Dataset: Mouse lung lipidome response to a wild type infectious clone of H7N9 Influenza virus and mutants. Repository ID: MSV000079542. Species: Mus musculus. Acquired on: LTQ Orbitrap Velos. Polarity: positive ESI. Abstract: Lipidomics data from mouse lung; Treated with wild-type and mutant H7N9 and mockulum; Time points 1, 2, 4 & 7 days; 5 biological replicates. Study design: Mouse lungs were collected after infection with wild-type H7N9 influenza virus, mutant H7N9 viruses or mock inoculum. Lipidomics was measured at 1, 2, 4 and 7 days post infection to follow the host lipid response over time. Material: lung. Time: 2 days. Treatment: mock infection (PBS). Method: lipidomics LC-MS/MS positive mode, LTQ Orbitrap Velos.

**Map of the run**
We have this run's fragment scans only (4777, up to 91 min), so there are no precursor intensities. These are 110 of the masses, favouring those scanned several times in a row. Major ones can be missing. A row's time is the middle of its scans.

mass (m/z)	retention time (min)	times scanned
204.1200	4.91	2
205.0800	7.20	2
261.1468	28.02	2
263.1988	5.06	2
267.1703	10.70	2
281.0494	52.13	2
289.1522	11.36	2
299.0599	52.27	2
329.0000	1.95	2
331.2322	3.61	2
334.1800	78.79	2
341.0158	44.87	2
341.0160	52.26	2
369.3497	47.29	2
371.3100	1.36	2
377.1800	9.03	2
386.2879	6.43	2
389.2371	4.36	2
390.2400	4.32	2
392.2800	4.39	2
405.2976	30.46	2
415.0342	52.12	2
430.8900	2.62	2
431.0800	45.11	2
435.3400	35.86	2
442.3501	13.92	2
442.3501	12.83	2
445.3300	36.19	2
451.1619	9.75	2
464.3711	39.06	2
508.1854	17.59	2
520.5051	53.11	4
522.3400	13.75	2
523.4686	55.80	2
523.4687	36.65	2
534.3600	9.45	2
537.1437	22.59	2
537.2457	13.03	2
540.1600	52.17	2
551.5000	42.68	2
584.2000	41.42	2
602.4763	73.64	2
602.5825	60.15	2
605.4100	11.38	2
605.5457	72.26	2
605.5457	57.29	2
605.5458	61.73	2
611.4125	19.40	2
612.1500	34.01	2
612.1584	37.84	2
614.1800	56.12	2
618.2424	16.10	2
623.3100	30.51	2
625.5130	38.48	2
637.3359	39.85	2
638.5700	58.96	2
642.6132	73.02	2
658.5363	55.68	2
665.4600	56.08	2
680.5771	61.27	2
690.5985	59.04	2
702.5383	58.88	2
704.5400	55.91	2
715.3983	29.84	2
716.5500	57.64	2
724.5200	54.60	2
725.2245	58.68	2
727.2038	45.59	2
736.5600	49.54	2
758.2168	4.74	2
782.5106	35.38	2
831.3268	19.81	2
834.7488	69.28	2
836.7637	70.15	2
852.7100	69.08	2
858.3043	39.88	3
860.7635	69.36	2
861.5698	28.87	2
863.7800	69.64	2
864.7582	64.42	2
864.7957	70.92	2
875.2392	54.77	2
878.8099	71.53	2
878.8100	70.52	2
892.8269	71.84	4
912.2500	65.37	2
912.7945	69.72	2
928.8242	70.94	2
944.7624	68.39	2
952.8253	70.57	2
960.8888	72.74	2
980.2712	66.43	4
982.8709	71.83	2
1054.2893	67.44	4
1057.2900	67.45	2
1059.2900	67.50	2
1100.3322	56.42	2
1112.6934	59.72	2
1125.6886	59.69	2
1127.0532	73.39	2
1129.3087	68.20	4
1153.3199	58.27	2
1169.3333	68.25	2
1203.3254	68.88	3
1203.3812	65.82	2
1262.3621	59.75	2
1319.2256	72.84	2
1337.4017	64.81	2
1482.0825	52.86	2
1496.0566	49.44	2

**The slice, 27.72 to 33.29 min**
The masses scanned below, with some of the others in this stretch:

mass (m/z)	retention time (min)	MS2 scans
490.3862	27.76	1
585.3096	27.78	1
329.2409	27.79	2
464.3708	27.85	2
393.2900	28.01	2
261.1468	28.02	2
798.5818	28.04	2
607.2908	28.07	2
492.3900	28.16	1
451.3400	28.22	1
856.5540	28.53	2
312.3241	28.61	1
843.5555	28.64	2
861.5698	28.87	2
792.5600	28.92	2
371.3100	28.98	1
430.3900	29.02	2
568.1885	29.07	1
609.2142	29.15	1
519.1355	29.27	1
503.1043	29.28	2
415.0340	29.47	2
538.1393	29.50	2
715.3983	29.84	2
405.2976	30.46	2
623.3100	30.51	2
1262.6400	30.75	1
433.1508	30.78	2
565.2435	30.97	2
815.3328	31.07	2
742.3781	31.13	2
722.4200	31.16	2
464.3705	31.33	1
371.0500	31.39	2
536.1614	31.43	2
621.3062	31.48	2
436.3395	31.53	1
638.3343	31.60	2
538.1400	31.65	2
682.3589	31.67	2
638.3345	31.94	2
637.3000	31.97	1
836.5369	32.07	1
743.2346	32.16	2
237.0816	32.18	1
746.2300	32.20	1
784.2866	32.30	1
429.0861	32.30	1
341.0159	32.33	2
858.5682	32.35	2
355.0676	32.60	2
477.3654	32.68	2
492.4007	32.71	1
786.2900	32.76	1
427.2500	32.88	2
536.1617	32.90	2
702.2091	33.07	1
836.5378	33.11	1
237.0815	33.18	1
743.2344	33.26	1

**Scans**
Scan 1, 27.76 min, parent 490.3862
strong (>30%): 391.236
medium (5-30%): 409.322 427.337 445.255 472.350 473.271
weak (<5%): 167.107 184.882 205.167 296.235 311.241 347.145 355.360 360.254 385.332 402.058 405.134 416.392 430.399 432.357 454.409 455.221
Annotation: Best ion formula, uncertain: C30H52NO4+. Much of the strong signal is not assigned to this ion.

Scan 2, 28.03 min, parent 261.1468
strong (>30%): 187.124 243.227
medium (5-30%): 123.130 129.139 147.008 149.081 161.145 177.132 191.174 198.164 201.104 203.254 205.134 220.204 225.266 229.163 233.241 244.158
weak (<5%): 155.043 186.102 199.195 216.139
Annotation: Ion formula C16H21O3+; adduct and structure open. Another ion of the same compound would help confirm this. Much of the strong signal is not assigned to this ion.

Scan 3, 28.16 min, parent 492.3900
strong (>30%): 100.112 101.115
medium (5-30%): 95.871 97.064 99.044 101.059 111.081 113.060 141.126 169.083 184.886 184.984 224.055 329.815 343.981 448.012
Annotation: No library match. Formula: undetermined. Fragments with one fitting formula: 113.060 C6H9O2+, 101.059 C5H9O2+, 100.112 C6H14N+, 99.044 C5H7O2+.

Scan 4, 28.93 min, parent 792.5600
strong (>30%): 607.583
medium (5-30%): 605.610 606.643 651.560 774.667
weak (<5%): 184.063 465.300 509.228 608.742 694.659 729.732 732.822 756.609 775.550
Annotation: Best ion formula, uncertain: C42H81NO10P+. The selected precursor is its M+2 isotope peak.

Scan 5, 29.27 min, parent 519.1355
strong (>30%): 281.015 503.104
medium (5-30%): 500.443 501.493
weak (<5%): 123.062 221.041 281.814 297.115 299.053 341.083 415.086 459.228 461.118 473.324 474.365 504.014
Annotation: Likely siloxane background ion. A better scan would help confirm this.

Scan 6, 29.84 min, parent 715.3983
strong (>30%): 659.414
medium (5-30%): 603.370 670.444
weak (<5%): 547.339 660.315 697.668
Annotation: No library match. Tentative formulas, best first: C38H60NaO11+ 0.11.

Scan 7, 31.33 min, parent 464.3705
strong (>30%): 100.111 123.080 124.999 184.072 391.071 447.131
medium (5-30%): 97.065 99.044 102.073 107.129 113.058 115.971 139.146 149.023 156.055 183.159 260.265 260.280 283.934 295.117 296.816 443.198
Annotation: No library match. Formula: undetermined. Fragments with one fitting formula: 156.055 C9H6N3+, 123.080 C8H11O+, 100.111 C6H14N+, 99.044 C5H7O2+, 97.065 C6H9O+.

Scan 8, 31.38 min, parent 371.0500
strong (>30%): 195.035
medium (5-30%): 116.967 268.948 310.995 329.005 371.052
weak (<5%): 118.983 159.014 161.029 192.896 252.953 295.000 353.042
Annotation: Likely metal adduct ion. A better scan would help confirm this.

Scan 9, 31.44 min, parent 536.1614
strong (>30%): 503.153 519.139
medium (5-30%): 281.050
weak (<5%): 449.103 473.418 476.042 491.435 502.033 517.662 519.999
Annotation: Likely siloxane background ion. A better scan would help confirm this.

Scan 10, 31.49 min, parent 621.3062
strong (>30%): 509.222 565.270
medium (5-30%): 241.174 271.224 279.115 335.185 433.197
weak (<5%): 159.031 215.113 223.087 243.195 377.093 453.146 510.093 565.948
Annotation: Ion formula C33H51O7P2+; adduct and structure open. A better scan would help confirm this.

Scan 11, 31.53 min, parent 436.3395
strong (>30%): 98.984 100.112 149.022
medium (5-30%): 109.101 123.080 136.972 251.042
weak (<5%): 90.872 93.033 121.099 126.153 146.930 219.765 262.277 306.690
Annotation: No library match. Formula: undetermined. Fragments with one fitting formula: 123.080 C8H11O+, 109.101 C8H13+, 100.112 C6H14N+.

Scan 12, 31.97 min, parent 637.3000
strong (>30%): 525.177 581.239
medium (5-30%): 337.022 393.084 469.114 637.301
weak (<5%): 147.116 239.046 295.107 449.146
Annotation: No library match. Tentative formulas, best first: C27H50NaO15+ 0.36. Precursor loses C4H8 to 581.239.

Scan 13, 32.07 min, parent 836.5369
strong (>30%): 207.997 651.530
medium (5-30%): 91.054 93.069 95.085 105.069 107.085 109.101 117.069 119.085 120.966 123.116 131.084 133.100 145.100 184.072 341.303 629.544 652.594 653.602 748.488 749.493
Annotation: A weak lead: PS 40:6, C46H78NO10P, [M+H]+.
Fragment ions: m/z 91.054 C7H7+ | m/z 93.069 C7H9+ | m/z 95.085 C7H11+ | m/z 105.069 C8H9+ | m/z 107.085 C8H11+ | m/z 109.101 C8H13+ | m/z 117.069 C9H9+ | m/z 119.085 C9H11+ | m/z 123.116 C9H15+ | m/z 131.084 C10H11+ | m/z 133.100 C10H13+ | m/z 145.100 C11H13+ | m/z 184.072 C5H15NO4P+ | m/z 341.303 C21H41O3+ | m/z 748.488 C42H71NO8P+ (loss of C4H8O2)

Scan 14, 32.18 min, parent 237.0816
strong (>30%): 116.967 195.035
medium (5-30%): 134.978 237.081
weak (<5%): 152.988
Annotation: Likely inorganic or metal-containing ion.

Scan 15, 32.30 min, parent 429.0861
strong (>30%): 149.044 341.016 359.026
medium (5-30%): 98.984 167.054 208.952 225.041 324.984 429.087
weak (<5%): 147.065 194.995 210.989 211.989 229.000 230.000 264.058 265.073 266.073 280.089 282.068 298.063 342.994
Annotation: Likely siloxane background ion.

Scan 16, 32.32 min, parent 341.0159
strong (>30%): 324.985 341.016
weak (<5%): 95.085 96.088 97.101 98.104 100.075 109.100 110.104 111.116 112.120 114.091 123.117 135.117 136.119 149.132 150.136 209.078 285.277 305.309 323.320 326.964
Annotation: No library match. Tentative formulas, best first: C10H15O9P2+ 0.23. Fragments with one fitting formula: 95.085 C7H11+.

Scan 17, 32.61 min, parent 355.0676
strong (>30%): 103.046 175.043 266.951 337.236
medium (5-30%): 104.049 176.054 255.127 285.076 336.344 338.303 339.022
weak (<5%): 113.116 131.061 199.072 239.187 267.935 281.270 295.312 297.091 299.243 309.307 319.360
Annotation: Likely siloxane background ion. A better scan would help confirm this.

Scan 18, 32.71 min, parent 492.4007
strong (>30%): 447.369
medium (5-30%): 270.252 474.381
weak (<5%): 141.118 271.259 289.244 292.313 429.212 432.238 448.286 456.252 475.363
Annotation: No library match. Tentative formulas, best first: C30H54NO4+ 0.35.

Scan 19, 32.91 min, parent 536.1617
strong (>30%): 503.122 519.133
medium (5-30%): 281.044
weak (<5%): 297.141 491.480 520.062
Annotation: Likely siloxane background ion. A better scan would help confirm this.

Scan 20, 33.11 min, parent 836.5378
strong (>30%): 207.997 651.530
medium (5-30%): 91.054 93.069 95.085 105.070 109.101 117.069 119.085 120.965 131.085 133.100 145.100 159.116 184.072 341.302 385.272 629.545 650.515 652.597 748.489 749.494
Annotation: A weak lead: PS 40:6, C46H78NO10P, [M+H]+.
Fragment ions: m/z 91.054 C7H7+ | m/z 93.069 C7H9+ | m/z 95.085 C7H11+ | m/z 105.070 C8H9+ | m/z 109.101 C8H13+ | m/z 117.069 C9H9+ | m/z 119.085 C9H11+ | m/z 131.085 C10H11+ | m/z 133.100 C10H13+ | m/z 145.100 C11H13+ | m/z 159.116 C12H15+ | m/z 184.072 C5H15NO4P+ | m/z 341.302 C21H41O3+ | m/z 385.272 C25H37O3+ | m/z 629.545 C41H73O4+ | m/z 652.597 C44H78NO2+ | m/z 748.489 C42H71NO8P+ (loss of C4H8O2)

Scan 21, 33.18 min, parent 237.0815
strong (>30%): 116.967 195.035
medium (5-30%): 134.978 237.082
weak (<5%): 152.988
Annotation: Likely inorganic or metal-containing ion.

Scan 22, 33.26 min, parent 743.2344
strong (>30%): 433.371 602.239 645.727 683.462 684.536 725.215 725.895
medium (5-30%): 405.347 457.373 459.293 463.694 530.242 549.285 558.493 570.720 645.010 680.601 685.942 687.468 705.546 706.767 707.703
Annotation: Best ion formula, uncertain: C33H43O19+. A better scan would help confirm this. Much of the strong signal is not assigned to this ion.

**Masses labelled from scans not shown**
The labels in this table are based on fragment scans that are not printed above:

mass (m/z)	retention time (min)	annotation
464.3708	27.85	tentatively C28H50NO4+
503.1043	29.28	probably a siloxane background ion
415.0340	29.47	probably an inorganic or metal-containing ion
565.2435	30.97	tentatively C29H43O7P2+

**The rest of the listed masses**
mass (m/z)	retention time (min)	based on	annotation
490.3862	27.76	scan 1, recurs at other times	tentatively C30H52NO4+ (the spectrum may be mixed) (perhaps background, or a peak's tail)
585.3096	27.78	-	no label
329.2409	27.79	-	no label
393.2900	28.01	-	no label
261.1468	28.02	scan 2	probably C16H21O3+ (the spectrum may be mixed)
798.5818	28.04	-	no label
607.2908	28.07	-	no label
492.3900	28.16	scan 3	no label
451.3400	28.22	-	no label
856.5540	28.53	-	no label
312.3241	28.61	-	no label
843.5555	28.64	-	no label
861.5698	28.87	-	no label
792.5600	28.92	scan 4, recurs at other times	perhaps an isotope peak of C42H81NO10P+ (perhaps background, or a peak's tail)
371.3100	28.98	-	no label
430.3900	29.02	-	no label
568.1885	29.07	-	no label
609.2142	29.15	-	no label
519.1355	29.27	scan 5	probably a siloxane background ion
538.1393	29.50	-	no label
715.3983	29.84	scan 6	no label
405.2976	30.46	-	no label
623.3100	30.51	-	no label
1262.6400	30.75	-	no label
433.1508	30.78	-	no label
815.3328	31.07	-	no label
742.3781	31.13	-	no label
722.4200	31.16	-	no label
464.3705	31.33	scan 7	no label
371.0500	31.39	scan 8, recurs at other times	probably a metal adduct ion (perhaps background, or a peak's tail)
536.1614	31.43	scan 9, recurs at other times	probably a siloxane background ion (perhaps background, or a peak's tail)
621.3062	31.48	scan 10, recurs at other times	probably C33H51O7P2+ (perhaps background, or a peak's tail)
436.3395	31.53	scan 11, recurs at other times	no label (perhaps background, or a peak's tail)
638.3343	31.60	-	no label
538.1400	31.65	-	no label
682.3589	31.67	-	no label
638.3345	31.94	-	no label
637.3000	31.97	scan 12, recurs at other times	no label (perhaps background, or a peak's tail)
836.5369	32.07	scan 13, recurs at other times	tentatively PS 40:6, C46H78NO10P [M+H]+ (perhaps background, or a peak's tail)
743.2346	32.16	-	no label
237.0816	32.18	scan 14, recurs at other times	probably an inorganic or metal-containing ion (perhaps background, or a peak's tail)
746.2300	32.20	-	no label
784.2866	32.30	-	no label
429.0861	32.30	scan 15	probably a siloxane background ion
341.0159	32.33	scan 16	no label
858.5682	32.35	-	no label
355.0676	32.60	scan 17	probably a siloxane background ion
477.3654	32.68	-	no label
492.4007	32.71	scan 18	no label
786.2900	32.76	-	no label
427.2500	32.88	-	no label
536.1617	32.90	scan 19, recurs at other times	probably a siloxane background ion (perhaps background, or a peak's tail)
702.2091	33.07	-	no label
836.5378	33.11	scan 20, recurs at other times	tentatively PS 40:6, C46H78NO10P [M+H]+ (perhaps background, or a peak's tail)
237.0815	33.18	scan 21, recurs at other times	probably an inorganic or metal-containing ion (perhaps background, or a peak's tail)
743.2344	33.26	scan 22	tentatively C33H43O19+ (the spectrum may be mixed)